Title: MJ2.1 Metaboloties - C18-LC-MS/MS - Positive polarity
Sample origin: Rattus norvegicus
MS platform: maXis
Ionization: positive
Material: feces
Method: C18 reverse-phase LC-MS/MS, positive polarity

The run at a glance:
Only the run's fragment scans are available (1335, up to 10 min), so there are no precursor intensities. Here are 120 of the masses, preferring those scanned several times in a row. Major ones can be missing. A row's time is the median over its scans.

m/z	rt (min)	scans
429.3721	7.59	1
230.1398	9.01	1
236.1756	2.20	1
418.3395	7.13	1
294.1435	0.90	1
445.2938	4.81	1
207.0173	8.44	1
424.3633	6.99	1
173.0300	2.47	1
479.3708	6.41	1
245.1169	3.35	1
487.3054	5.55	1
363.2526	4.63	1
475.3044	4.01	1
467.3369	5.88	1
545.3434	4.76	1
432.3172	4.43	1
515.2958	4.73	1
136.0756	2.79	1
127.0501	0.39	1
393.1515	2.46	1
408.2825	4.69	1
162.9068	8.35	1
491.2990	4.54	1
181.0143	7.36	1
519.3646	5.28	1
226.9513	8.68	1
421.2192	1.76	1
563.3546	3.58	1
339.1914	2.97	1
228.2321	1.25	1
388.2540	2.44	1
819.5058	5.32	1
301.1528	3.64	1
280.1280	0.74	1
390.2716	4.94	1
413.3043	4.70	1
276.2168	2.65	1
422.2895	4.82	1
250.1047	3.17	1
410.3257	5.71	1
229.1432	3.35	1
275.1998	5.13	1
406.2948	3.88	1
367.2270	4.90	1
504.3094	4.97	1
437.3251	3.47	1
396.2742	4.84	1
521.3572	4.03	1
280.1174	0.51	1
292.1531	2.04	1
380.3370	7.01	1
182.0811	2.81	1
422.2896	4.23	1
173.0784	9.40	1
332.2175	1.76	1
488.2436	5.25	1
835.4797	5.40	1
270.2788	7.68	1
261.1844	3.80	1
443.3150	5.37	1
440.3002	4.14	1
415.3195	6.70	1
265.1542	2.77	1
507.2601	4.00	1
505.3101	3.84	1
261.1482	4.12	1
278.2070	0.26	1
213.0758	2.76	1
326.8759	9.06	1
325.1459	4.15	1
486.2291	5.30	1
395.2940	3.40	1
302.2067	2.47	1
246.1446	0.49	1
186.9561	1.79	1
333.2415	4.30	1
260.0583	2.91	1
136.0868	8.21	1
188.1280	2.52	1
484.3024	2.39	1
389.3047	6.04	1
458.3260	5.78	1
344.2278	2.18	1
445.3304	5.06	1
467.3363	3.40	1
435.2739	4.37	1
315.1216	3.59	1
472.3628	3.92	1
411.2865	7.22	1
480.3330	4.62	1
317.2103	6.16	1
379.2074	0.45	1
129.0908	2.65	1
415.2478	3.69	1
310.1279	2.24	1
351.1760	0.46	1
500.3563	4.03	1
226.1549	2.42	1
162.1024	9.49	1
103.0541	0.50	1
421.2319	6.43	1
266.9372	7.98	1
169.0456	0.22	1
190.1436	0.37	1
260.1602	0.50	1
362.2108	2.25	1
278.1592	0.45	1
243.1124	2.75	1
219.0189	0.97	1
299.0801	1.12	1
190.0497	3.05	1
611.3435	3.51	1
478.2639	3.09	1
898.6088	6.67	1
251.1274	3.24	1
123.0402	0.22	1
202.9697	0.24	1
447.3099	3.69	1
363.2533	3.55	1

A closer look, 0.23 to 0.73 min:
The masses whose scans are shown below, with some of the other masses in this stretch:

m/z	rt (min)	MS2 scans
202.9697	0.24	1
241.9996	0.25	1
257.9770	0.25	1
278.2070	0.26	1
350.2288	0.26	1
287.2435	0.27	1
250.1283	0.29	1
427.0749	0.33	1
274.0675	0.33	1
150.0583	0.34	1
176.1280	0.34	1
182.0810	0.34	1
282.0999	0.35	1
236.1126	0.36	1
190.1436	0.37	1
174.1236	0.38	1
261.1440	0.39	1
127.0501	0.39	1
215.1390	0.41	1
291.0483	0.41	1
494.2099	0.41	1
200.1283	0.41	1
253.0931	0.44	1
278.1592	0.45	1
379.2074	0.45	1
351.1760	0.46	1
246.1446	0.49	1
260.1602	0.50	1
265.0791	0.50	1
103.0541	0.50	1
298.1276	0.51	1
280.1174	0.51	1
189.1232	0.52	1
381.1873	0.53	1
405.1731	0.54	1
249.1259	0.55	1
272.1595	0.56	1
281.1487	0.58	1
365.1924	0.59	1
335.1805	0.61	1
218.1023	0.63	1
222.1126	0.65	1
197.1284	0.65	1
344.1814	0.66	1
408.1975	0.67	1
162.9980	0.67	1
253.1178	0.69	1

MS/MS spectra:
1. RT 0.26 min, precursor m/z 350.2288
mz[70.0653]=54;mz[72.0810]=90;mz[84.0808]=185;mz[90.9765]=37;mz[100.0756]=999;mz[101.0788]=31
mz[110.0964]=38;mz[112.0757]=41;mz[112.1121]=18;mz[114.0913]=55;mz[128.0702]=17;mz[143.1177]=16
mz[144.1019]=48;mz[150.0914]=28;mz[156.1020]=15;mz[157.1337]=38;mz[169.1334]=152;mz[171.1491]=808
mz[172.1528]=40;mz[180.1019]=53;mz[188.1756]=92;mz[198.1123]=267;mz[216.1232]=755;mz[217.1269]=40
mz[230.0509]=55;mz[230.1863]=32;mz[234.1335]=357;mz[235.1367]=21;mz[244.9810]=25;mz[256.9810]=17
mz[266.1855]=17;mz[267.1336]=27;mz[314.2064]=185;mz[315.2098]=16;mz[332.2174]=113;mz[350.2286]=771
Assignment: Ion C15H32N3O6+, likely [M+H]+ of C15H31N3O6; structure open.
Peaks: m/z 350.2286 C15H32N3O6+ precursor | m/z 332.2174 C15H30N3O5+ loss of H2O | m/z 314.2064 C15H28N3O4+ loss of 2 H2O | m/z 234.1335 C10H20NO5+ | m/z 216.1232 C10H18NO4+ | m/z 188.1756 C9H22N3O+ | m/z 180.1019 C10H14NO2+ | m/z 171.1491 C9H19N2O+ | m/z 169.1334 C9H17N2O+ | m/z 144.1019 C7H14NO2+ | m/z 114.0913 C6H12NO+ | m/z 112.0757 C6H10NO+ | m/z 100.0756 C5H10NO+ | m/z 84.0808 C5H10N+ | m/z 72.0810 C4H10N+ | m/z 70.0653 C4H8N+

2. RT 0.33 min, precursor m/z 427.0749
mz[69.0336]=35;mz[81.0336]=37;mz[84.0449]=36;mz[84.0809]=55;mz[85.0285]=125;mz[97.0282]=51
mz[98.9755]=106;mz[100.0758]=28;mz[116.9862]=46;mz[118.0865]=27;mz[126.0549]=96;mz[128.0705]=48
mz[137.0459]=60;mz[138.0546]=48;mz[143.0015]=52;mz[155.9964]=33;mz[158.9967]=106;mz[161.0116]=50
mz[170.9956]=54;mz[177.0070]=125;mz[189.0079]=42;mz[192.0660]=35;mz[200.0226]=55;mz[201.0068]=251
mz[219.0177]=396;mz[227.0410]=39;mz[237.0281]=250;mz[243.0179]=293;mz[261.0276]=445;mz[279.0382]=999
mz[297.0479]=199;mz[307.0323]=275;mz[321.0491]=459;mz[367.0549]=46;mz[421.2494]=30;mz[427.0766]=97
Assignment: Small ions: 137.0459 C5H5N4O+, 126.0549 C6H8NO2+, 97.0282 C5H5O2+, 85.0285 C4H5O2+, 84.0809 C5H10N+. Ranked ion formulas (unconfirmed): C19H20N2NaO4S2+ 0.12.

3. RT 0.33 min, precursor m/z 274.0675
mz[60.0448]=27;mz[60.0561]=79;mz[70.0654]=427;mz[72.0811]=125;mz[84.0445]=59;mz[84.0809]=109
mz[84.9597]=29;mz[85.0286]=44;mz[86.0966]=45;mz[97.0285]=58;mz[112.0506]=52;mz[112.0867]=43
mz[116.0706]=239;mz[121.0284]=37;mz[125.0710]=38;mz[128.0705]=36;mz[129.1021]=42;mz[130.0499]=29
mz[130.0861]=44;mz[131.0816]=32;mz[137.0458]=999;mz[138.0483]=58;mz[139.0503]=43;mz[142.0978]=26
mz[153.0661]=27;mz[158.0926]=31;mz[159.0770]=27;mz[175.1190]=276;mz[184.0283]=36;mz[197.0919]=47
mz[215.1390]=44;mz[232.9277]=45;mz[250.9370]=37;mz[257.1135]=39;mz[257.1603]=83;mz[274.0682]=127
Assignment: Small ions: 137.0458 C5H5N4O+, 116.0706 C5H10NO2+, 112.0506 C4H6N3O+, 97.0285 C5H5O2+, 84.0809 C5H10N+, 84.0445 C4H6NO+, 72.0811 C4H10N+, 70.0654 C4H8N+. Often a marker: 70.0654 (proline immonium); isomers are possible. Ranked ion formulas (unconfirmed): C10H16N3O2S2+ 0.23.

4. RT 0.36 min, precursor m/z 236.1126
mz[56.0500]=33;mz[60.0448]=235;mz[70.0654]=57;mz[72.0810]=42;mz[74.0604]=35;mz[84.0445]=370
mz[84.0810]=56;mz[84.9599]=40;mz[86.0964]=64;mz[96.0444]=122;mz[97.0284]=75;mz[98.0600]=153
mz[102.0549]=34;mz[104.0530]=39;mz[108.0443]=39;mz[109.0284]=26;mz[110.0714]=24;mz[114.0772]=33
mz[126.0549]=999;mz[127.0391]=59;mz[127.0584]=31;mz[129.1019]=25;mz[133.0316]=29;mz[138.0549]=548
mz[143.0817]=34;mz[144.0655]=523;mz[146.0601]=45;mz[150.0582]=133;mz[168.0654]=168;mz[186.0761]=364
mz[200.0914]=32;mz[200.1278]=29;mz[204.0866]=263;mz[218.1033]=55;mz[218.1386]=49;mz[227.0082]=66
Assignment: [M+H]+ of C9H17NO6; probably Methyl 2-acetamido-2-deoxy-glucopyranoside, COC1OC(CO)C(O)C(O)C1NC(C)=O or a near isomer. Likely class: Organooxygen compounds.
Candidates for C9H17NO6 [M+H]+, with the chance of each: Methyl 2-acetamido-2-deoxy-glucopyranoside, COC1OC(CO)C(O)C(O)C1NC(C)=O: 0.29 | COC1OC(CO)C(O)C(NC(C)=O)C1O: 0.04 | COC1OC(C(O)CO)C(O)C1NC(C)=O: 0.03 | not listed: 0.64
Peaks: m/z 204.0866 C8H14NO5+ loss of CH4O | m/z 186.0761 C8H12NO4+ | m/z 168.0654 C8H10NO3+ | m/z 146.0601 C9H8NO+ | m/z 144.0655 C6H10NO3+ loss of C3H8O3 | m/z 138.0549 C7H8NO2+ | m/z 127.0391 C6H7O3+ | m/z 126.0549 C6H8NO2+ | m/z 98.0600 C5H8NO+ | m/z 97.0284 C5H5O2+ | m/z 96.0444 C5H6NO+ | m/z 86.0964 C5H12N+ | m/z 84.0810 C5H10N+ | m/z 84.0445 C4H6NO+ | m/z 72.0810 C4H10N+ | m/z 70.0654 C4H8N+ | m/z 60.0448 C2H6NO+

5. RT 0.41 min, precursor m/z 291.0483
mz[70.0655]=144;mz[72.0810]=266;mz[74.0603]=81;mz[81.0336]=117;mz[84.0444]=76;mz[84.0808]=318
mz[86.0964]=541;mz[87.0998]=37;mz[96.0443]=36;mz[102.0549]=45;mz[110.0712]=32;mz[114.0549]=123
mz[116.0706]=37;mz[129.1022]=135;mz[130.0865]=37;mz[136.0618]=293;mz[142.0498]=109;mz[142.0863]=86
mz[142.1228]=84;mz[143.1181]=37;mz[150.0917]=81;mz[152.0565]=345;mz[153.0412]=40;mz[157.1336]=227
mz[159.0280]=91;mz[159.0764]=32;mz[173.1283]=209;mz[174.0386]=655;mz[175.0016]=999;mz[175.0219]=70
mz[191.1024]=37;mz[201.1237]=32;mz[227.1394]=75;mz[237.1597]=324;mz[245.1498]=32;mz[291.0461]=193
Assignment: [M+K]+ of C10H12N4O4; best candidate, uncertain: Deoxyinosine, O=c1[nH]cnc2c1ncn2C1CC(O)C(CO)O1. This ion alone may not settle the call.
Peaks: m/z 291.0461 C10H12KN4O4+ precursor | m/z 174.0386 C4H6N4O4+• | m/z 153.0412 C5H5N4O2+ | m/z 150.0917 C9H12NO+ | m/z 142.0863 C7H12NO2+ | m/z 142.0498 C6H8NO3+ | m/z 114.0549 C5H8NO2+ | m/z 102.0549 C4H8NO2+ | m/z 84.0808 C5H10N+ | m/z 84.0444 C4H6NO+ | m/z 81.0336 C5H5O+ | m/z 74.0603 C3H8NO+ | m/z 72.0810 C4H10N+ | m/z 70.0655 C4H8N+

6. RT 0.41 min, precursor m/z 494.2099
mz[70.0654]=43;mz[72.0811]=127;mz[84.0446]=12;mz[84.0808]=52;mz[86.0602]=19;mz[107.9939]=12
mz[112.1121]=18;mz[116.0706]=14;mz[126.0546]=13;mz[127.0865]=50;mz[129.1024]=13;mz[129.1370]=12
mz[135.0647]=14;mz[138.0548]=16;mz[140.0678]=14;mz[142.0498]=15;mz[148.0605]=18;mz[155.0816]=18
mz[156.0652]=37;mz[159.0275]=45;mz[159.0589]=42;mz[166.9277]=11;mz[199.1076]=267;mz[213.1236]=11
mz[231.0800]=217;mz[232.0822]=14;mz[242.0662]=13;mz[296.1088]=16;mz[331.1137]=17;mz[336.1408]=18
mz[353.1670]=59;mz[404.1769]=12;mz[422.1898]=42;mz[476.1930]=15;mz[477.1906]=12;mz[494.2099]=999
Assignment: Small ions: 155.0816 C7H11N2O2+, 148.0605 C5H10NO4+, 142.0498 C6H8NO3+, 138.0548 C7H8NO2+, 127.0865 C6H11N2O+, 116.0706 C5H10NO2+, 112.1121 C7H14N+, 86.0602 C4H8NO+, 84.0808 C5H10N+, 72.0811 C4H10N+, 70.0654 C4H8N+. Often a marker: 84.0808 (lysine or pipecolate immonium), 70.0654 (proline immonium); isomers are possible. Ranked ion formulas (unconfirmed): C27H32N3O4S+ 0.44.

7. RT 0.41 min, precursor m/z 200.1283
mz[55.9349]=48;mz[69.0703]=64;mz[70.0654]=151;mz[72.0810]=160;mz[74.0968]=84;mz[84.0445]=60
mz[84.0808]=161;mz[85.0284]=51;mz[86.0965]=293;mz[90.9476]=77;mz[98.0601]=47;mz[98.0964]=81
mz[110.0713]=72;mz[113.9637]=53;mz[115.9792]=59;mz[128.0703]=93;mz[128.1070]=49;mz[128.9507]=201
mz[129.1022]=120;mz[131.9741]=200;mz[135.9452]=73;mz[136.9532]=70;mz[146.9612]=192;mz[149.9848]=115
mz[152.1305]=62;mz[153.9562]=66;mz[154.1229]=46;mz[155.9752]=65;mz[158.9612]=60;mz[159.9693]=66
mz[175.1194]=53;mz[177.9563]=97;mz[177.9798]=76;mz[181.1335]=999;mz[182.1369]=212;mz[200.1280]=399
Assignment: Best ion formula, uncertain: C10H18NO3+. This ion alone may not settle the call. Much of the strong signal is not assigned to this ion.

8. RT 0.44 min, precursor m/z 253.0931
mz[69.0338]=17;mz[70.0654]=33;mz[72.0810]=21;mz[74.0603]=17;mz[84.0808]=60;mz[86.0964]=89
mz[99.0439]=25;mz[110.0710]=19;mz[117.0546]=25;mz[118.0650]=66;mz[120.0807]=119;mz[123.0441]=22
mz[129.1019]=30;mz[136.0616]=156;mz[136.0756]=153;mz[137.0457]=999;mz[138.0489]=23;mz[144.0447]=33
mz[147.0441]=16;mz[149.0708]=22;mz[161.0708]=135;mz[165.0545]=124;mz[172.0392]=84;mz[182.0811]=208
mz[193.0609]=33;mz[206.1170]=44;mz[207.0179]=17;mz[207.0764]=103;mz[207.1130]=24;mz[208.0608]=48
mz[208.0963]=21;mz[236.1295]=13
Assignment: Elutes with scan 5, and together they fit one molecule, C10H12N4O4, as [M+K]+ there and [M+H]+ here. [M+H]+ of C10H12N4O4, probably Deoxyinosine, O=c1[nH]cnc2c1ncn2C1CC(O)C(CO)O1. Likely class: Purine nucleosides.
Candidates for C10H12N4O4 [M+H]+, with the chance of each: Deoxyinosine, O=c1[nH]cnc2c1ncn2C1CC(O)C(CO)O1: 0.72 | not listed: 0.28
Peaks: m/z 182.0811 C9H12NO3+ loss of CHN3O | m/z 161.0708 C9H9N2O+ loss of CH4N2O3 | m/z 137.0457 C5H5N4O+ (*n1cnc2c(=O)[nH]cnc21) | m/z 136.0756 C8H10NO+ | m/z 120.0807 C8H10N+ | m/z 118.0650 C8H8N+ | m/z 84.0808 C5H10N+

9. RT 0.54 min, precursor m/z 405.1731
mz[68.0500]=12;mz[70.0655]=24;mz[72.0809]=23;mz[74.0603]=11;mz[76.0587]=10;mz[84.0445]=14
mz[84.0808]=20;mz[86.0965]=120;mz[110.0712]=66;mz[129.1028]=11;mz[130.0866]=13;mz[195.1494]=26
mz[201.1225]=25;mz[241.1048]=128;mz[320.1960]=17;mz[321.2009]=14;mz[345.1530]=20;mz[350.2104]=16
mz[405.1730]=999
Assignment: Neutral losses: C2H4O2 to 345.1530. Small ions: 130.0866 C6H12NO2+, 129.1028 C6H13N2O+, 110.0712 C5H8N3+, 86.0965 C5H12N+, 84.0808 C5H10N+, 84.0445 C4H6NO+, 74.0603 C3H8NO+, 72.0809 C4H10N+, 70.0655 C4H8N+, 68.0500 C4H6N+. Often a marker: 110.0712 (histidine immonium), 86.0965 (leucine or isoleucine immonium), 84.0808 (lysine or pipecolate immonium); isomers are possible. Ranked ion formulas (unconfirmed): C14H25N6O8+ 0.10.

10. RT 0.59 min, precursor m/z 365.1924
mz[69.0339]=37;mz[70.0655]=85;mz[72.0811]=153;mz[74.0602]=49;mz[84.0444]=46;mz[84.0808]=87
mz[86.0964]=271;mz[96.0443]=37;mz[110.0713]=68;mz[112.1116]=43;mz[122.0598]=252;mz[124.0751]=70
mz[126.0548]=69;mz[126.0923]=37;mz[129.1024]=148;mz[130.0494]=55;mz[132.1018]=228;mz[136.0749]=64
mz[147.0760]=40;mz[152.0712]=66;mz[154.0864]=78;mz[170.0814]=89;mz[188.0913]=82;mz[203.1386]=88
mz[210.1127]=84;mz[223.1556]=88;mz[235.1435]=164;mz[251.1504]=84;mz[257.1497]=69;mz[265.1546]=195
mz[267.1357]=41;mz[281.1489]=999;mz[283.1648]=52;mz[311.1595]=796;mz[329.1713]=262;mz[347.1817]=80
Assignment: Best ion formula, uncertain: C15H29N2O8+.
Peaks: m/z 347.1817 C15H27N2O7+ loss of H2O | m/z 329.1713 C15H25N2O6+ loss of 2 H2O | m/z 311.1595 C15H23N2O5+ loss of 3 H2O | m/z 283.1648 C14H23N2O4+ | m/z 281.1489 C14H21N2O4+ | m/z 265.1546 C14H21N2O3+ | m/z 257.1497 C12H21N2O4+ | m/z 235.1435 C13H19N2O2+ | m/z 203.1386 C9H19N2O3+ | m/z 188.0913 C8H14NO4+ | m/z 170.0814 C8H12NO3+ | m/z 154.0864 C8H12NO2+ | m/z 152.0712 C8H10NO2+ | m/z 147.0760 C5H11N2O3+ | m/z 136.0749 C8H10NO+ | m/z 132.1018 C6H14NO2+ | m/z 130.0494 C5H8NO3+ | m/z 129.1024 C6H13N2O+ | m/z 126.0548 C6H8NO2+ | m/z 124.0751 C7H10NO+ | m/z 122.0598 C7H8NO+ | m/z 112.1116 C7H14N+ | m/z 86.0964 C5H12N+ | m/z 84.0808 C5H10N+ | m/z 84.0444 C4H6NO+ | m/z 74.0602 C3H8NO+ | m/z 72.0811 C4H10N+ | m/z 70.0655 C4H8N+

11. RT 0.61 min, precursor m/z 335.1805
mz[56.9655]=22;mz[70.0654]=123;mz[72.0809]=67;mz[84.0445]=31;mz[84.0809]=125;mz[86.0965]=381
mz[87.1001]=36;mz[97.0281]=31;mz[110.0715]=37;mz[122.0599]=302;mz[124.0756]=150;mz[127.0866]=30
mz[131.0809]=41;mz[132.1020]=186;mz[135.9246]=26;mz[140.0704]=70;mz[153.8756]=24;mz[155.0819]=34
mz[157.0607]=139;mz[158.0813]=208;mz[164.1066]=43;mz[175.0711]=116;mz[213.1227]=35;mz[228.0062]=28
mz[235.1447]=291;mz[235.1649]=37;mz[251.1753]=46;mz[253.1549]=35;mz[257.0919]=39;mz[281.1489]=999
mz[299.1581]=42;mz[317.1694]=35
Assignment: Best ion formula, uncertain: C14H27N2O7+.
Peaks: m/z 281.1489 C14H21N2O4+ loss of 3 H2O | m/z 235.1447 C13H19N2O2+ | m/z 175.0711 C6H11N2O4+ | m/z 164.1066 C10H14NO+ | m/z 158.0813 C7H12NO3+ | m/z 157.0607 C6H9N2O3+ | m/z 140.0704 C7H10NO2+ | m/z 132.1020 C6H14NO2+ | m/z 131.0809 C5H11N2O2+ | m/z 124.0756 C7H10NO+ | m/z 122.0599 C7H8NO+ | m/z 86.0965 C5H12N+ | m/z 84.0809 C5H10N+ | m/z 72.0809 C4H10N+ | m/z 70.0654 C4H8N+

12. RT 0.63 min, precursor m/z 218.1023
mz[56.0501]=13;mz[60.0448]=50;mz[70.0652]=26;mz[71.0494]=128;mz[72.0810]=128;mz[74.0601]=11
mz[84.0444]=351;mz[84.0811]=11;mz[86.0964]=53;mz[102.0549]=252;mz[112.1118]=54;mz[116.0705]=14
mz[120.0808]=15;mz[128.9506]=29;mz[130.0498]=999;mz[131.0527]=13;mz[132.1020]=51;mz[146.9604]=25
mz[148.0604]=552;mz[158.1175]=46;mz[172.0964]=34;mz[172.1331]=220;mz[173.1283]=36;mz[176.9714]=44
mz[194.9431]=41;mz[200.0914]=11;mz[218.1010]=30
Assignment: Ion C9H16NO5+, likely [M+H]+ of C9H15NO5; structure open. Likely class: Carboxylic acids and derivatives.
Candidates for C9H15NO5 [M+H]+, with the chance of each: 2-(butanoylamino)pentanedioic acid, CCCC(=O)NC(CCC(=O)O)C(=O)O: 0.43 | not listed: 0.57
Peaks: m/z 218.1010 C9H16NO5+ precursor | m/z 148.0604 C5H10NO4+ loss of C4H6O | m/z 132.1020 C6H14NO2+ loss of C3H2O3 | m/z 130.0498 C5H8NO3+ loss of C4H8O2 | m/z 112.1118 C7H14N+ | m/z 102.0549 C4H8NO2+ | m/z 86.0964 C5H12N+ | m/z 84.0444 C4H6NO+ | m/z 72.0810 C4H10N+ | m/z 71.0494 C4H7O+ | m/z 60.0448 C2H6NO+

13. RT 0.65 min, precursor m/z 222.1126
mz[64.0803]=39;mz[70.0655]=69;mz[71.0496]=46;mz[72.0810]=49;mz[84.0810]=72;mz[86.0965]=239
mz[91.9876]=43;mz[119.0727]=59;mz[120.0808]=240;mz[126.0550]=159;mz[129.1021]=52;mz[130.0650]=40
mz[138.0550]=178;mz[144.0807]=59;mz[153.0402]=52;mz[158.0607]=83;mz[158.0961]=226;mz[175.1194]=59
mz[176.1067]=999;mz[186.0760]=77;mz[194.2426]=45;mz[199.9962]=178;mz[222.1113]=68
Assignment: Ion C12H16NO3+, likely [M+H]+ of C12H15NO3; structure open.
Candidates for C12H15NO3 [M+H]+, with the chance of each: 2-(2-oxopropylamino)-3-phenylpropanoic acid, CC(=O)CNC(Cc1ccccc1)C(=O)O: 0.26 | 3-phenyl-2-(propanoylamino)propanoic acid, CCC(=O)NC(Cc1ccccc1)C(=O)O: 0.07 | 2-(1-oxopropan-2-ylamino)-3-phenylpropanoic acid, CC(C=O)NC(Cc1ccccc1)C(=O)O: 0.03 | not listed: 0.64
Peaks: m/z 222.1113 C12H16NO3+ precursor | m/z 176.1067 C11H14NO+ loss of CH2O2 | m/z 158.0961 C11H12N+ loss of CH2O2 + H2O | m/z 158.0607 C10H8NO+ | m/z 144.0807 C10H10N+ loss of C2H6O3 | m/z 138.0550 C7H8NO2+ loss of C5H8O | m/z 130.0650 C9H8N+ loss of C3H8O3 | m/z 126.0550 C6H8NO2+ loss of C6H8O | m/z 120.0808 C8H10N+ | m/z 86.0965 C5H12N+ | m/z 84.0810 C5H10N+ | m/z 72.0810 C4H10N+ | m/z 71.0496 C4H7O+ | m/z 70.0655 C4H8N+

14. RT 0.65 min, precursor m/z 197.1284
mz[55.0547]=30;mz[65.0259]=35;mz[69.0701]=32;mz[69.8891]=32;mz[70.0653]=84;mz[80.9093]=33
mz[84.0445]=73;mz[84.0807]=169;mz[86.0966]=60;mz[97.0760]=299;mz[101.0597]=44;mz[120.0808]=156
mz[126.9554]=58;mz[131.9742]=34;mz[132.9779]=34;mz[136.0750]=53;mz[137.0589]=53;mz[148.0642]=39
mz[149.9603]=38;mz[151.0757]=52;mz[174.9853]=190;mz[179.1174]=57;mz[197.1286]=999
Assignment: Composition C10H17N2O2+; not identified further.
Candidates for C10H13NO2 [M+NH4]+, with the chance of each: Salsolinol, CC1NCCc2cc(O)c(O)cc21: 0.37 | not listed: 0.63
Peaks: m/z 197.1286 C10H17N2O2+ precursor | m/z 179.1174 C10H15N2O+ loss of H2O | m/z 151.0757 C9H11O2+ loss of CH6N2 | m/z 137.0589 C8H9O2+ loss of C2H8N2 | m/z 136.0750 C8H10NO+ loss of C2H7NO | m/z 120.0808 C8H10N+ loss of C2H7NO2 | m/z 101.0597 C5H9O2+ loss of C5H8N2 | m/z 97.0760 C5H9N2+ | m/z 86.0966 C5H12N+ | m/z 84.0807 C5H10N+ | m/z 84.0445 C4H6NO+ | m/z 70.0653 C4H8N+ | m/z 69.0701 C5H9+ | m/z 65.0259 C4H3N+• | m/z 55.0547 C4H7+

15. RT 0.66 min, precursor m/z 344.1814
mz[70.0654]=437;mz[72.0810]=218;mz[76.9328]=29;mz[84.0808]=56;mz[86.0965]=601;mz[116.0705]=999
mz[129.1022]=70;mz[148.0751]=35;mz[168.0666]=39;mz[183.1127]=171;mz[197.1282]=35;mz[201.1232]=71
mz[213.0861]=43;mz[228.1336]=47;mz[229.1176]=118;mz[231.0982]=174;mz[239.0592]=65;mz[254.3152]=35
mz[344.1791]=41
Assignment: Ion C15H26N3O6+, likely [M+H]+ of C15H25N3O6; structure open. Likely class: Polypeptides.
Candidates for C15H25N3O6 [M+H]+, with the chance of each: Ile-Asp-Pro, CCC(C)C(N)C(=O)NC(CC(=O)O)C(=O)N1CCCC1C(=O)O: 0.49 | Leu-Asp-Pro, CC(C)CC(N)C(=O)NC(CC(=O)O)C(=O)N1CCCC1C(=O)O: 0.11 | not listed: 0.40
Peaks: m/z 344.1791 C15H26N3O6+ precursor | m/z 231.0982 C9H15N2O5+ | m/z 229.1176 C10H17N2O4+ | m/z 228.1336 C10H18N3O3+ | m/z 213.0861 C9H13N2O4+ | m/z 201.1232 C9H17N2O3+ | m/z 183.1127 C9H15N2O2+ | m/z 129.1022 C6H13N2O+ | m/z 116.0705 C5H10NO2+ | m/z 86.0965 C5H12N+ | m/z 84.0808 C5H10N+ | m/z 72.0810 C4H10N+ | m/z 70.0654 C4H8N+

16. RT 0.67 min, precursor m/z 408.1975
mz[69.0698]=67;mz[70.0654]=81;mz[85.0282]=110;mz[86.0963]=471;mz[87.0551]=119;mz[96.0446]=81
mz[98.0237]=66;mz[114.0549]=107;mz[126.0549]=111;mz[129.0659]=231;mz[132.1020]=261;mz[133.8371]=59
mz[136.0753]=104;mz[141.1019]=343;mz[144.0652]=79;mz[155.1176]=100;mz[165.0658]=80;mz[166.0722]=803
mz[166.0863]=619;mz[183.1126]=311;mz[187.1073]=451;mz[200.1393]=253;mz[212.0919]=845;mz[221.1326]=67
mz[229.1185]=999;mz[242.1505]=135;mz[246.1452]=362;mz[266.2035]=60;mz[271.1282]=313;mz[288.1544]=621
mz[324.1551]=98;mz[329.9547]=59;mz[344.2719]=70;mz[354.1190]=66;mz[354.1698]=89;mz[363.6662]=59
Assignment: Ion C16H30N3O9+, likely [M+H]+ of C16H29N3O9; structure open.
Candidates for C16H29N3O9 [M+H]+, with the chance of each: CC(C)CC(NC(=O)C(N)CC(=O)NC1OC(CO)C(O)C(O)C1O)C(=O)O (in silico): 0.11 | CCC(C)C(NC(=O)C(N)CC(=O)NC1OC(CO)C(O)C(O)C1O)C(=O)O (in silico): 0.04 | not listed: 0.85
Peaks: m/z 324.1551 C15H22N3O5+ | m/z 288.1544 C12H22N3O5+ | m/z 271.1282 C12H19N2O5+ | m/z 246.1452 C10H20N3O4+ | m/z 242.1505 C11H20N3O3+ | m/z 229.1185 C10H17N2O4+ | m/z 212.0919 C10H14NO4+ | m/z 200.1393 C9H18N3O2+ | m/z 187.1073 C8H15N2O3+ | m/z 183.1126 C9H15N2O2+ | m/z 166.0863 C9H12NO2+ | m/z 165.0658 C8H9N2O2+ | m/z 155.1176 C8H15N2O+ | m/z 144.0652 C6H10NO3+ | m/z 141.1019 C7H13N2O+ | m/z 136.0753 C8H10NO+ | m/z 132.1020 C6H14NO2+ | m/z 129.0659 C5H9N2O2+ | m/z 126.0549 C6H8NO2+ | m/z 114.0549 C5H8NO2+ | m/z 98.0237 C4H4NO2+ | m/z 96.0446 C5H6NO+ | m/z 87.0551 C3H7N2O+ | m/z 86.0963 C5H12N+ | m/z 85.0282 C4H5O2+ | m/z 70.0654 C4H8N+ | m/z 69.0698 C5H9+

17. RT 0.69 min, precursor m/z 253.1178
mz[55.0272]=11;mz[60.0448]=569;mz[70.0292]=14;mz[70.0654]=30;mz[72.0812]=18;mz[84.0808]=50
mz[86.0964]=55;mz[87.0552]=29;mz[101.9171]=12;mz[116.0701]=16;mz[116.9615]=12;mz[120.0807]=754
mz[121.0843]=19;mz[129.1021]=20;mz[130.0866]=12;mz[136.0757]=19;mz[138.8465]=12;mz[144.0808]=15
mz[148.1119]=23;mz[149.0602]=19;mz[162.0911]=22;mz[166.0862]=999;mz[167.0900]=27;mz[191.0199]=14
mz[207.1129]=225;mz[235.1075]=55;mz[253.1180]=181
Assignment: C12H16N2O4, seen as [M+H]+. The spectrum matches Ser-phe, NC(CO)C(=O)NC(Cc1ccccc1)C(=O)O (MSI level 2). Compound class: Organic acids and derivatives > Carboxylic acids and derivatives.
Peaks: m/z 253.1180 C12H17N2O4+ precursor | m/z 235.1075 C12H15N2O3+ loss of H2O | m/z 207.1129 C11H15N2O2+ loss of CH2O2 | m/z 166.0862 C9H12NO2+ (*NC(Cc1ccccc1)C(=O)O) | m/z 162.0911 C10H12NO+ loss of C2H5NO3 | m/z 149.0602 C9H9O2+ (*C(Cc1ccccc1)C(=O)O) | m/z 144.0808 C10H10N+ | m/z 136.0757 C8H10NO+ | m/z 130.0866 C6H12NO2+ | m/z 129.1021 C6H13N2O+ | m/z 120.0807 C8H10N+ phenylalanine immonium | m/z 87.0552 C3H7N2O+ | m/z 86.0964 C5H12N+ | m/z 84.0808 C5H10N+ | m/z 72.0812 C4H10N+ | m/z 70.0654 C4H8N+ | m/z 60.0448 C2H6NO+

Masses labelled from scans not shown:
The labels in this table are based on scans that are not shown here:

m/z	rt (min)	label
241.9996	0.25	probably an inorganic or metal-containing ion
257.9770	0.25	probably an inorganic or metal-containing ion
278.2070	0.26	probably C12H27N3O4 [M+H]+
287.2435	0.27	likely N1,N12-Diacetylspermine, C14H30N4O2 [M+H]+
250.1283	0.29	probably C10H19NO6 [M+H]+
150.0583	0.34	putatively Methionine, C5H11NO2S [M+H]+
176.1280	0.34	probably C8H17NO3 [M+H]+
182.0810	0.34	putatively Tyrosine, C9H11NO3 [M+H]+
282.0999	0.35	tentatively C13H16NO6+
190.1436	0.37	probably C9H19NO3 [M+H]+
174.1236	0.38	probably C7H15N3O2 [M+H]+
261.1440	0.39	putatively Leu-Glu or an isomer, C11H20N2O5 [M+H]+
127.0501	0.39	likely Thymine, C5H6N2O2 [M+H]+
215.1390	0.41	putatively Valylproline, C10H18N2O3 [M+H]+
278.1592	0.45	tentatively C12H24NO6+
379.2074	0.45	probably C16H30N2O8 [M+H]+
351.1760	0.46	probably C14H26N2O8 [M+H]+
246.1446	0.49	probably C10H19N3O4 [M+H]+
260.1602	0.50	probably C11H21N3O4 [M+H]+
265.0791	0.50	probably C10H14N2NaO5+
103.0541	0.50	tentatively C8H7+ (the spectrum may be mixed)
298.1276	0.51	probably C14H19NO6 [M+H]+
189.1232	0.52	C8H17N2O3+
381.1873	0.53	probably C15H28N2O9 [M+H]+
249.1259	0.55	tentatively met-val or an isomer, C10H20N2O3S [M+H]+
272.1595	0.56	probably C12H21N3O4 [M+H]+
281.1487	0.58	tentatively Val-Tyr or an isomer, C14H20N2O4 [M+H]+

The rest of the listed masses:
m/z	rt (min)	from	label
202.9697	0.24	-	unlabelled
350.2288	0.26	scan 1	probably C15H31N3O6 [M+H]+
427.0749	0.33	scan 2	unlabelled
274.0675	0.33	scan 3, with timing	probably [M+K]+ of the molecule that gives 236.1126 (likely Methyl 2-acetamido-2-deoxy-glucopyranoside or an isomer)
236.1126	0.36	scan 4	likely Methyl 2-acetamido-2-deoxy-glucopyranoside or an isomer, C9H17NO6 [M+H]+
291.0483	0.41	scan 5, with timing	probably [M+K]+ of the molecule that gives 253.0931 (likely Deoxyinosine)
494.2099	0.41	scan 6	unlabelled
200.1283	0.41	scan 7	tentatively C10H18NO3+ (the spectrum may be mixed)
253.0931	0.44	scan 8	likely Deoxyinosine, C10H12N4O4 [M+H]+
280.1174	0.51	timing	probably [M+H-H2O]+ of the molecule that gives 298.1276 (C14H19NO6)
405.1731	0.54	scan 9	unlabelled
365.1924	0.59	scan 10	tentatively C15H29N2O8+
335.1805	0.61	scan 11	tentatively C14H27N2O7+
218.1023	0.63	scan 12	probably C9H15NO5 [M+H]+
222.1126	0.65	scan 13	probably C12H15NO3 [M+H]+
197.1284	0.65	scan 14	C10H17N2O2+
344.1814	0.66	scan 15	probably C15H25N3O6 [M+H]+
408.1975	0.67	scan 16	probably C16H29N3O9 [M+H]+
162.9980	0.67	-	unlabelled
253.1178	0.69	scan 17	putatively Ser-phe, C12H16N2O4 [M+H]+

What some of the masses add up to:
- At 0.36 min, 2 masses probably come from one molecule, likely Methyl 2-acetamido-2-deoxy-glucopyranoside or an isomer (C9H17NO6): 236.1126 [M+H]+ and 274.0675 [M+K]+.
- At 0.44 min, 2 masses probably come from one molecule, likely Deoxyinosine (C10H12N4O4): 253.0931 [M+H]+ and 291.0483 [M+K]+.
- At 0.51 min, 2 masses probably come from one molecule, C14H19NO6: 298.1276 [M+H]+ and 280.1174 [M+H-H2O]+.